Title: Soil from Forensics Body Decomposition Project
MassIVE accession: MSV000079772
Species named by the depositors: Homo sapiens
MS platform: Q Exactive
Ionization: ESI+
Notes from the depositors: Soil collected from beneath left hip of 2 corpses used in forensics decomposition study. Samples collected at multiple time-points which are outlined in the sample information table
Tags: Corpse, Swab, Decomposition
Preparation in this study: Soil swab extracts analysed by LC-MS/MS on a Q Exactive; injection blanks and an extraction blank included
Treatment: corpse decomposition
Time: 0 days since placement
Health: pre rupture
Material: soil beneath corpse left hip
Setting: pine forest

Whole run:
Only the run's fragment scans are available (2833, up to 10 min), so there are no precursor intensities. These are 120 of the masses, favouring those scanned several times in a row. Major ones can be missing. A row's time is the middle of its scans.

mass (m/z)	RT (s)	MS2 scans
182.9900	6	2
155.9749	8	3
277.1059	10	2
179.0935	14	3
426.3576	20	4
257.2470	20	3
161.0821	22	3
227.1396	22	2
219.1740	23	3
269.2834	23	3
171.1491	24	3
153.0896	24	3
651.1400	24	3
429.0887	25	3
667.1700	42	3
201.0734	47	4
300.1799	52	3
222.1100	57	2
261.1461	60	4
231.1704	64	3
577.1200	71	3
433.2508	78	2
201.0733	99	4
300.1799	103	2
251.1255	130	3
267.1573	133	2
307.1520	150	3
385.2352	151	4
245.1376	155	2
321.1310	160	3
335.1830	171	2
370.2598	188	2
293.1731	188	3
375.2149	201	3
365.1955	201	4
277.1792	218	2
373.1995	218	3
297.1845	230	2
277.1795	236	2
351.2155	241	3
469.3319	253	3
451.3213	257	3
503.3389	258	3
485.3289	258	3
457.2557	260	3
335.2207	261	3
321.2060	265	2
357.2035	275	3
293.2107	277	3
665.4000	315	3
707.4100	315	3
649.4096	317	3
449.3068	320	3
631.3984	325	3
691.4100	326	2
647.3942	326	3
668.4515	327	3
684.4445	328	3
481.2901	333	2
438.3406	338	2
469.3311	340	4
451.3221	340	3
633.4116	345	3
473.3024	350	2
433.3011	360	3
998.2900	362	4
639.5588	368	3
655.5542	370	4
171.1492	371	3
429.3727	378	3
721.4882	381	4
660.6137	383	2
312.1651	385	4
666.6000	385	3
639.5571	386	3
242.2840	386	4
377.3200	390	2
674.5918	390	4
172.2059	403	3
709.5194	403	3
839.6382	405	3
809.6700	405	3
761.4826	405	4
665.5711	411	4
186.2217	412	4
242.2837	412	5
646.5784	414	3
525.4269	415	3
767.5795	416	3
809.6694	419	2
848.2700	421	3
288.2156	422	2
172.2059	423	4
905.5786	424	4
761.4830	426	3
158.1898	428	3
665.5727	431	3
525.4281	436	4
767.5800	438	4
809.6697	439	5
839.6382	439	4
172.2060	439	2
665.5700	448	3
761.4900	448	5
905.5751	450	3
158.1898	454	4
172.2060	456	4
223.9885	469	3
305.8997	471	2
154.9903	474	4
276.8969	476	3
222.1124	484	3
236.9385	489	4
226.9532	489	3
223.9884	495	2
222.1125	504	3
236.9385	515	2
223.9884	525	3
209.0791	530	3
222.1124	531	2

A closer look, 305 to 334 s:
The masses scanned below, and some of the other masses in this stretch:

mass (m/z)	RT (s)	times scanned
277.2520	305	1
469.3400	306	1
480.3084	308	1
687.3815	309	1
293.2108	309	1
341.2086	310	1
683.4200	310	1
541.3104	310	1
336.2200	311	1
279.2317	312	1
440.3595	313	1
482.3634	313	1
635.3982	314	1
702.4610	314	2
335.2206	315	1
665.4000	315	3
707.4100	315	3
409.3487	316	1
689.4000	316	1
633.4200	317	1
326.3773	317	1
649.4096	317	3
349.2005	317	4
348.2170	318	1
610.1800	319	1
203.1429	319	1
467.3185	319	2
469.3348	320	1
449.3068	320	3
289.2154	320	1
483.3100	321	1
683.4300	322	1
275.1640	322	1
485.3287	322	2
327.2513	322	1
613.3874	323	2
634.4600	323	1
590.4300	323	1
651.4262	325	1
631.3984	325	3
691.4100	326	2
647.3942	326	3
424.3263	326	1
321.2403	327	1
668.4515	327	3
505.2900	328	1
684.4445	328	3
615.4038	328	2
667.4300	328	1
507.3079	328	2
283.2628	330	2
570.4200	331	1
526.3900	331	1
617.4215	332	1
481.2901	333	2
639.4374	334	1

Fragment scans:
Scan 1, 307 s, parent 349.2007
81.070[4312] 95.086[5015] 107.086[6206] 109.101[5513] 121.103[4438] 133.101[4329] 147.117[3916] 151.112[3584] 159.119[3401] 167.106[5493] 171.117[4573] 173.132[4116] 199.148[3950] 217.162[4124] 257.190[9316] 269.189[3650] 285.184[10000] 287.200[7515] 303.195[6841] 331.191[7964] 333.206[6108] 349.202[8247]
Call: The ion is C20H29O5+.
Fragment ions: 81.070 C6H9+; 95.086 C7H11+; 107.086 C8H11+; 109.101 C8H13+; 147.117 C11H15+; 151.112 C10H15O+; 167.106 C10H15O2+; 171.117 C13H15+; 173.132 C13H17+; 199.148 C15H19+; 257.190 C18H25O+; 269.189 C19H25O+; 285.184 C19H25O2+; 287.200 C19H27O2+; 303.195 C19H27O3+; 331.191 C20H27O4+; 349.202 C20H29O5+ (precursor)

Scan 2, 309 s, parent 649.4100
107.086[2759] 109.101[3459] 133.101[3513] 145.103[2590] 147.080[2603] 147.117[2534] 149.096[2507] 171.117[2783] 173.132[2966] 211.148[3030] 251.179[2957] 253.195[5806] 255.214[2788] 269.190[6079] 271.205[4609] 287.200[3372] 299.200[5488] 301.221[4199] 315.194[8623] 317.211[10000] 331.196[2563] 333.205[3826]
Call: Fragments with one fitting formula: 173.132 C13H17+, 171.117 C13H15+, 147.117 C11H15+, 109.101 C8H13+, 107.086 C8H11+. No confident formula. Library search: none.

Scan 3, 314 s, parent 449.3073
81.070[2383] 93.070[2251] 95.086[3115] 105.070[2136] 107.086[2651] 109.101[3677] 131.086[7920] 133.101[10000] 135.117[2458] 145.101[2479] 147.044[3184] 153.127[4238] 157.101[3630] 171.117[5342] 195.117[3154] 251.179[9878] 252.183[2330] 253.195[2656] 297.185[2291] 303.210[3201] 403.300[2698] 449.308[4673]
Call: Tentative composition C30H41O3+. This scan alone may not settle the call.
Fragment ions: 81.070 C6H9+; 93.070 C7H9+; 95.086 C7H11+; 105.070 C8H9+; 107.086 C8H11+; 109.101 C8H13+; 131.086 C10H11+; 135.117 C10H15+; 145.101 C11H13+; 147.044 C9H7O2+; 153.127 C10H17O+; 157.101 C12H13+; 171.117 C13H15+; 195.117 C15H15+; 251.179 C19H23+; 253.195 C19H25+; 297.185 C20H25O2+; 303.210 C23H27+; 403.300 C29H39O+; 449.308 C30H41O3+ (precursor)

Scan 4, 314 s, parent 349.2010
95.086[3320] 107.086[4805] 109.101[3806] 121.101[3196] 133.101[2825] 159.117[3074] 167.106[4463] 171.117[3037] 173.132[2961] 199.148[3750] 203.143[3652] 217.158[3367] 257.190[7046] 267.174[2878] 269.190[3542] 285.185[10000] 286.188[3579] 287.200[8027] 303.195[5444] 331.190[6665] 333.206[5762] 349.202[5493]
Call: The ion is C20H29O5+.
Fragment ions: 95.086 C7H11+; 107.086 C8H11+; 109.101 C8H13+; 159.117 C12H15+; 167.106 C10H15O2+; 171.117 C13H15+; 173.132 C13H17+; 199.148 C15H19+; 203.143 C14H19O+; 217.158 C15H21O+; 257.190 C18H25O+; 267.174 C19H23O+; 269.190 C19H25O+; 285.185 C19H25O2+; 287.200 C19H27O2+; 303.195 C19H27O3+; 331.190 C20H27O4+; 349.202 C20H29O5+ (precursor)

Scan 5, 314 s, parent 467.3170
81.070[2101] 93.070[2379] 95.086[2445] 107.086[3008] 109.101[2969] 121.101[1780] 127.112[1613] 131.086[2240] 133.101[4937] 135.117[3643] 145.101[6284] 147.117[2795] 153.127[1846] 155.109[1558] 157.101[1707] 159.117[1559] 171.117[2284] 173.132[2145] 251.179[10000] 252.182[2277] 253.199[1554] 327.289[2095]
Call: The ion is C30H43O4+.
Fragment ions: 81.070 C6H9+; 93.070 C7H9+; 95.086 C7H11+; 107.086 C8H11+; 109.101 C8H13+; 127.112 C8H15O+; 131.086 C10H11+; 135.117 C10H15+; 145.101 C11H13+; 147.117 C11H15+; 153.127 C10H17O+; 157.101 C12H13+; 159.117 C12H15+; 171.117 C13H15+; 173.132 C13H17+; 251.179 C19H23+

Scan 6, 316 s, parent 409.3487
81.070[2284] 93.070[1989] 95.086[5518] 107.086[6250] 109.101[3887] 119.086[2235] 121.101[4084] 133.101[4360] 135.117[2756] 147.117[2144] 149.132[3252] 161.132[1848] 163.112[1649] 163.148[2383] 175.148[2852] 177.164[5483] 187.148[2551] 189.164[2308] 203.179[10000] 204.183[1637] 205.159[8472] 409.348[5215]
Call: The ion is C29H45O+.
Fragment ions: 81.070 C6H9+; 93.070 C7H9+; 95.086 C7H11+; 107.086 C8H11+; 109.101 C8H13+; 119.086 C9H11+; 135.117 C10H15+; 147.117 C11H15+; 149.132 C11H17+; 161.132 C12H17+; 163.112 C11H15O+; 163.148 C12H19+; 175.148 C13H19+; 177.164 C13H21+; 187.148 C14H19+; 189.164 C14H21+; 203.179 C15H23+; 205.159 C14H21O+; 409.348 C29H45O+ (precursor)

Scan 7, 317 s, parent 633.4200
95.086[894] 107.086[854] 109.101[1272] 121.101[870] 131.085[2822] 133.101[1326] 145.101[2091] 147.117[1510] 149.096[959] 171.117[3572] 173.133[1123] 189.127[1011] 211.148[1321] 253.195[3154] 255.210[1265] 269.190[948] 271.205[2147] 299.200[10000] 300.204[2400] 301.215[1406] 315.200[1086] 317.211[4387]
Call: Fragments with one fitting formula: 173.133 C13H17+, 171.117 C13H15+, 147.117 C11H15+, 145.101 C11H13+, 131.085 C10H11+, 109.101 C8H13+, 107.086 C8H11+, 95.086 C7H11+. No confident formula. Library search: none.

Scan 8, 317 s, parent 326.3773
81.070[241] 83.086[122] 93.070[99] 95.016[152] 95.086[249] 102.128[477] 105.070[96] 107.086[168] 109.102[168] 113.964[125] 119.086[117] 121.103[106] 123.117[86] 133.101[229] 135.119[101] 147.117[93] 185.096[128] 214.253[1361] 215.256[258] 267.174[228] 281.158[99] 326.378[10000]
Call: The ion is C22H48N+. Likely class: Organonitrogen compounds.
Fragment ions: 83.086 C6H11+; 102.128 C6H16N+; 214.253 C14H32N+; 326.378 C22H48N+ (precursor)

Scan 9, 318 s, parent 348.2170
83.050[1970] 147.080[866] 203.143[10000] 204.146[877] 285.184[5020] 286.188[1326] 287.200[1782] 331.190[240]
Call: Tentative composition C20H30NO4+.
Fragment ions: 83.050 C5H7O+; 147.080 C10H11O+; 203.143 C14H19O+; 285.184 C19H25O2+; 287.200 C19H27O2+

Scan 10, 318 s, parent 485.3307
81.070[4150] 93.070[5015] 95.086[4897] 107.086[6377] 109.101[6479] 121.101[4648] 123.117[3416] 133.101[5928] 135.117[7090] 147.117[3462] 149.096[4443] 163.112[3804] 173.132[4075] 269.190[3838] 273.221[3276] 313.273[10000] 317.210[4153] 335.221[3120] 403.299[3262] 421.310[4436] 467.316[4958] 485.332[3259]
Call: Fragments with one fitting formula: 173.132 C13H17+, 147.117 C11H15+, 135.117 C10H15+, 123.117 C9H15+, 109.101 C8H13+, 107.086 C8H11+, 95.086 C7H11+, 93.070 C7H9+, 81.070 C6H9+. No confident formula. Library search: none.

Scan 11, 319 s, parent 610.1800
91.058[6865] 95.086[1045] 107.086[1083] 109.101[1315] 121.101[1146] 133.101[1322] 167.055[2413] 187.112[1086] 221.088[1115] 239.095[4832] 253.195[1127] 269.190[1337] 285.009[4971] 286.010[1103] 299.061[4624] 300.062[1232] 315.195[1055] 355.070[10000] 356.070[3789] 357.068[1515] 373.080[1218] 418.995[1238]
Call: Reads as siloxane background ion. This scan alone may not settle the call.

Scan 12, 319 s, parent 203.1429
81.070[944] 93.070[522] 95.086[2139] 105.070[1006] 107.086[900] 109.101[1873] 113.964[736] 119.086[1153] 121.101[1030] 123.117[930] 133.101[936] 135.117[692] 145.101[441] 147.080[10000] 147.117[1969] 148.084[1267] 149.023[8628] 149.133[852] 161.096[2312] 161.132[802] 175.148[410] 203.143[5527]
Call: The ion is C14H19O+.
Fragment ions: 81.070 C6H9+; 93.070 C7H9+; 95.086 C7H11+; 105.070 C8H9+; 107.086 C8H11+; 109.101 C8H13+; 119.086 C9H11+; 123.117 C9H15+; 135.117 C10H15+; 145.101 C11H13+; 147.080 C10H11O+; 147.117 C11H15+; 149.133 C11H17+; 161.096 C11H13O+; 161.132 C12H17+; 175.148 C13H19+; 203.143 C14H19O+ (precursor)

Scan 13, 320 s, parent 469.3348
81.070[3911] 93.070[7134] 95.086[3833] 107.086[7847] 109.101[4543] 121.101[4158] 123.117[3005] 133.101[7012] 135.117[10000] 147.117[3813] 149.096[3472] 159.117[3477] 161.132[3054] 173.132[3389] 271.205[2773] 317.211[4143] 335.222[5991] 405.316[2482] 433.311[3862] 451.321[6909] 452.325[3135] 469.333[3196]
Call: Fragments with one fitting formula: 173.132 C13H17+, 161.132 C12H17+, 159.117 C12H15+, 147.117 C11H15+, 135.117 C10H15+, 123.117 C9H15+, 109.101 C8H13+, 107.086 C8H11+, 95.086 C7H11+, 93.070 C7H9+, 81.070 C6H9+. No confident formula. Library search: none.

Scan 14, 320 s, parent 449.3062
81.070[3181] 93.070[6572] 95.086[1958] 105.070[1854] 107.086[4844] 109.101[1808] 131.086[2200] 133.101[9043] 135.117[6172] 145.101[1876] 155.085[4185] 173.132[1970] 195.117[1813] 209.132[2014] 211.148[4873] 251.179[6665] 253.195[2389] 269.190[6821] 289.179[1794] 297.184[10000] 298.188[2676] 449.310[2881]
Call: The ion is C30H41O3+.
Fragment ions: 81.070 C6H9+; 93.070 C7H9+; 95.086 C7H11+; 105.070 C8H9+; 107.086 C8H11+; 109.101 C8H13+; 131.086 C10H11+; 135.117 C10H15+; 145.101 C11H13+; 155.085 C12H11+; 173.132 C13H17+; 195.117 C15H15+; 209.132 C16H17+; 211.148 C16H19+; 251.179 C19H23+; 253.195 C19H25+; 269.190 C19H25O+; 289.179 C18H25O3+; 297.184 C20H25O2+; 449.310 C30H41O3+ (precursor)

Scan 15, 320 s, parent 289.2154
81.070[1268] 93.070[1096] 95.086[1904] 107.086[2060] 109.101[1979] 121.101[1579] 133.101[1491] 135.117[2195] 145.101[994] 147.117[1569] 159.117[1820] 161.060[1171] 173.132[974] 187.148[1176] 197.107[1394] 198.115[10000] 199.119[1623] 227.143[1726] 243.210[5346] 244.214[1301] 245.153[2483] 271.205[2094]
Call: The ion is C19H29O2+.
Fragment ions: 81.070 C6H9+; 93.070 C7H9+; 95.086 C7H11+; 107.086 C8H11+; 109.101 C8H13+; 135.117 C10H15+; 145.101 C11H13+; 147.117 C11H15+; 159.117 C12H15+; 161.060 C10H9O2+; 173.132 C13H17+; 187.148 C14H19+; 227.143 C16H19O+; 243.210 C18H27+; 245.153 C16H21O2+; 271.205 C19H27O+

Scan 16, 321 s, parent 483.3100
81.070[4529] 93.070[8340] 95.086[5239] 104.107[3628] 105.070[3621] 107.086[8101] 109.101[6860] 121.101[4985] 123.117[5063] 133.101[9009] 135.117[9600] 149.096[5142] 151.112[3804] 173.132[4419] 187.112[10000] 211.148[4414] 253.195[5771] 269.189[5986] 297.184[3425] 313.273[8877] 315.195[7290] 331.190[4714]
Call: Fragments with one fitting formula: 173.132 C13H17+, 135.117 C10H15+, 123.117 C9H15+, 109.101 C8H13+, 107.086 C8H11+, 105.070 C8H9+, 104.107 C5H14NO+, 95.086 C7H11+, 93.070 C7H9+, 81.070 C6H9+. No confident formula. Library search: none.

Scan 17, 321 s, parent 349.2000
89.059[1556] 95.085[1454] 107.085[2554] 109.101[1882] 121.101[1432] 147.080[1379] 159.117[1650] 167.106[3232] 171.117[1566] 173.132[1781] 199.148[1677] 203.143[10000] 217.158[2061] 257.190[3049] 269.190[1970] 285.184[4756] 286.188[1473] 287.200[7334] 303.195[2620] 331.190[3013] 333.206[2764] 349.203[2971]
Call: The ion is C20H29O5+.
Fragment ions: 95.085 C7H11+; 109.101 C8H13+; 147.080 C10H11O+; 159.117 C12H15+; 167.106 C10H15O2+; 171.117 C13H15+; 173.132 C13H17+; 199.148 C15H19+; 203.143 C14H19O+; 217.158 C15H21O+; 257.190 C18H25O+; 269.190 C19H25O+; 285.184 C19H25O2+; 287.200 C19H27O2+; 303.195 C19H27O3+; 331.190 C20H27O4+; 349.203 C20H29O5+ (precursor)

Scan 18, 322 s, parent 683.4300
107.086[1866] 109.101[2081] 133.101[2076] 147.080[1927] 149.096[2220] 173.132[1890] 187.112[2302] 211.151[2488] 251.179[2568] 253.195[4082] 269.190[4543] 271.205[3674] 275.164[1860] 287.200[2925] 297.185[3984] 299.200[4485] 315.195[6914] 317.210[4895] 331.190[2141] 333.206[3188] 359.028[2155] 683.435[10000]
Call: Fragments with one fitting formula: 173.132 C13H17+, 109.101 C8H13+, 107.086 C8H11+. Tentative formulas, best first: C44H59O6+, score 0.43. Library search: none.

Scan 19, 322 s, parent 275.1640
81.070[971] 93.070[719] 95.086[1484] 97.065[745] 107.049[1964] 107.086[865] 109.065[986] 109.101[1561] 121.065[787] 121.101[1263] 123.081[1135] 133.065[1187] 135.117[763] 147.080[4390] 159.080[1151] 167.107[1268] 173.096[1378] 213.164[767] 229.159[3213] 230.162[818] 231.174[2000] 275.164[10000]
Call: The ion is C17H23O3+. Likely class: Prenol lipids.
Fragment ions: 81.070 C6H9+; 93.070 C7H9+; 95.086 C7H11+; 97.065 C6H9O+; 107.049 C7H7O+; 107.086 C8H11+; 109.065 C7H9O+; 109.101 C8H13+; 121.065 C8H9O+; 123.081 C8H11O+; 133.065 C9H9O+; 135.117 C10H15+; 147.080 C10H11O+; 159.080 C11H11O+; 167.107 C10H15O2+; 173.096 C12H13O+; 213.164 C16H21+; 229.159 C16H21O+; 231.174 C16H23O+; 275.164 C17H23O3+ (precursor)

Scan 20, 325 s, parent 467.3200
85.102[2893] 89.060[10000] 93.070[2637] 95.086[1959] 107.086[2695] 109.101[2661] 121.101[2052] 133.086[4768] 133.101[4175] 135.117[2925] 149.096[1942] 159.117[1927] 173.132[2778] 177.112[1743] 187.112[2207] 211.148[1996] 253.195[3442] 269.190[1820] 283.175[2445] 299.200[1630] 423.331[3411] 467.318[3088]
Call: Tentative composition C27H47O4S+. Likely class: Steroids and steroid derivatives.
Chance of each structure for C27H46O4S [M+H]+: cholesterol sulfate, CC(C)CCCC(C)C1CCC2C3CC=C4CC(OS(=O)(=O)O)CCC4(C)C3CCC12C, p=0.26; something else, p=0.74
Fragment ions: 85.102 C6H13+; 93.070 C7H9+; 95.086 C7H11+; 107.086 C8H11+; 109.101 C8H13+; 135.117 C10H15+; 149.096 C10H13O+; 159.117 C12H15+; 173.132 C13H17+; 187.112 C13H15O+; 211.148 C16H19+; 253.195 C19H25+; 423.331 C26H47O2S+; 467.318 C27H47O4S+ (precursor)

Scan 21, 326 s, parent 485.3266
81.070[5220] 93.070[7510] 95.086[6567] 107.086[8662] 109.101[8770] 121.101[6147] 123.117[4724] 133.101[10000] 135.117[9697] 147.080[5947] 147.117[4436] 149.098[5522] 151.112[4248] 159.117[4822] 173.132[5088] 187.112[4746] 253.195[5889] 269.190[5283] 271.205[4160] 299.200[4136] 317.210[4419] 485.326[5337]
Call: The ion is C30H45O5+.
Fragment ions: 81.070 C6H9+; 93.070 C7H9+; 95.086 C7H11+; 107.086 C8H11+; 109.101 C8H13+; 123.117 C9H15+; 135.117 C10H15+; 147.080 C10H11O+; 147.117 C11H15+; 151.112 C10H15O+; 159.117 C12H15+; 173.132 C13H17+; 187.112 C13H15O+; 253.195 C19H25+; 269.190 C19H25O+; 271.205 C19H27O+; 299.200 C20H27O2+; 317.210 C20H29O3+; 485.326 C30H45O5+ (precursor)

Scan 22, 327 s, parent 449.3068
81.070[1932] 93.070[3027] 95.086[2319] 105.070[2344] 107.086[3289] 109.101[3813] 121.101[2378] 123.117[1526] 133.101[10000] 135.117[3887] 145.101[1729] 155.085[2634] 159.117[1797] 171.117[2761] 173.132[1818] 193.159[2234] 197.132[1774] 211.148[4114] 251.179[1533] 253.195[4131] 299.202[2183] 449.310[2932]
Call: The ion is C30H41O3+.
Fragment ions: 81.070 C6H9+; 93.070 C7H9+; 95.086 C7H11+; 105.070 C8H9+; 107.086 C8H11+; 109.101 C8H13+; 123.117 C9H15+; 135.117 C10H15+; 145.101 C11H13+; 155.085 C12H11+; 159.117 C12H15+; 171.117 C13H15+; 173.132 C13H17+; 193.159 C13H21O+; 197.132 C15H17+; 211.148 C16H19+; 251.179 C19H23+; 253.195 C19H25+; 449.310 C30H41O3+ (precursor)

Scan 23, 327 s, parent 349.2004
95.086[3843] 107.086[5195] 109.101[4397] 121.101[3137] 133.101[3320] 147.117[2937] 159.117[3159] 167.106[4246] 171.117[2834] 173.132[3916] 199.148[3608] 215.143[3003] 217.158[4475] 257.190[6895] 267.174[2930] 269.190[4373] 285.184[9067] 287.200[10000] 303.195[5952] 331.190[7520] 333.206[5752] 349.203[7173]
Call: The ion is C20H29O5+.
Fragment ions: 95.086 C7H11+; 107.086 C8H11+; 109.101 C8H13+; 147.117 C11H15+; 159.117 C12H15+; 167.106 C10H15O2+; 171.117 C13H15+; 173.132 C13H17+; 199.148 C15H19+; 215.143 C15H19O+; 217.158 C15H21O+; 257.190 C18H25O+; 267.174 C19H23O+; 269.190 C19H25O+; 285.184 C19H25O2+; 287.200 C19H27O2+; 303.195 C19H27O3+; 331.190 C20H27O4+; 349.203 C20H29O5+ (precursor)

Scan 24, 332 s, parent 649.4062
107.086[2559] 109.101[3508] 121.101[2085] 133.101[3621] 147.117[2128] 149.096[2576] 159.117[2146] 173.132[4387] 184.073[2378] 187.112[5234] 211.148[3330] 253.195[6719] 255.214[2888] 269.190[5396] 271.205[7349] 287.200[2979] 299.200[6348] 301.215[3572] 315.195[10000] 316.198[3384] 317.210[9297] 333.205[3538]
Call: Tentative composition C40H57O7+. Likely class: Prenol lipids. This scan alone may not settle the call.
Fragment ions: 107.086 C8H11+; 109.101 C8H13+; 147.117 C11H15+; 149.096 C10H13O+; 159.117 C12H15+; 173.132 C13H17+; 187.112 C13H15O+; 211.148 C16H19+; 253.195 C19H25+; 269.190 C19H25O+; 271.205 C19H27O+; 287.200 C19H27O2+; 299.200 C20H27O2+; 301.215 C20H29O2+; 315.195 C20H27O3+; 317.210 C20H29O3+; 333.205 C20H29O4+

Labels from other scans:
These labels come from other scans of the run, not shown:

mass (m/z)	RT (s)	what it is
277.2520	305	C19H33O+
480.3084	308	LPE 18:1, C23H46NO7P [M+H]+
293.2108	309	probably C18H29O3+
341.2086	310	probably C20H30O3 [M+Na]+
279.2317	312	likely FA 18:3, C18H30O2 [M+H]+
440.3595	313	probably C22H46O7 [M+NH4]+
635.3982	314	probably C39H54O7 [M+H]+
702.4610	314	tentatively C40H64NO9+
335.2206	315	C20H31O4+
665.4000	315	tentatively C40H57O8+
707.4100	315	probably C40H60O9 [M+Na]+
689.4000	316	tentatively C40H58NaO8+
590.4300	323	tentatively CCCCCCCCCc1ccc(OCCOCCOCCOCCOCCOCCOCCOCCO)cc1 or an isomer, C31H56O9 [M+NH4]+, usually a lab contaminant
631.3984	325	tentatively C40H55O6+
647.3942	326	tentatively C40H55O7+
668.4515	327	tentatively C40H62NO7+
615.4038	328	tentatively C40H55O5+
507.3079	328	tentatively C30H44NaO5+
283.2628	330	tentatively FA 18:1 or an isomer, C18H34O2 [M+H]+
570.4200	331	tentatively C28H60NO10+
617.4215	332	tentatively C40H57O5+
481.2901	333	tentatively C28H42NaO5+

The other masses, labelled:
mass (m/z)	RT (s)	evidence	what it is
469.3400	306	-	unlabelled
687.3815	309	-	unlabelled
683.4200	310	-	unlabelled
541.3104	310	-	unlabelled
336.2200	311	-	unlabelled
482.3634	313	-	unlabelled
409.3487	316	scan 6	C29H45O+
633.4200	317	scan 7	unlabelled
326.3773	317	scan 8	C22H48N+
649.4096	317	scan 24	tentatively C40H57O7+
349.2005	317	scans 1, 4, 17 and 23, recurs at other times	C20H29O5+ (perhaps background, or a peak's tail)
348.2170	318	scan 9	tentatively C20H30NO4+
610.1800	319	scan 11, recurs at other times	probably a siloxane background ion (perhaps background, or a peak's tail)
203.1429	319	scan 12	C14H19O+
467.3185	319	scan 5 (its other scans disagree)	C30H43O4+
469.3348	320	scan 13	unlabelled
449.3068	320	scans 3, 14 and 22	tentatively C30H41O3+
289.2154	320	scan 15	C19H29O2+
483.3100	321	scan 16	unlabelled
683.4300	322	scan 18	unlabelled
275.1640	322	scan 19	C17H23O3+
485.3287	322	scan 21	C30H45O5+
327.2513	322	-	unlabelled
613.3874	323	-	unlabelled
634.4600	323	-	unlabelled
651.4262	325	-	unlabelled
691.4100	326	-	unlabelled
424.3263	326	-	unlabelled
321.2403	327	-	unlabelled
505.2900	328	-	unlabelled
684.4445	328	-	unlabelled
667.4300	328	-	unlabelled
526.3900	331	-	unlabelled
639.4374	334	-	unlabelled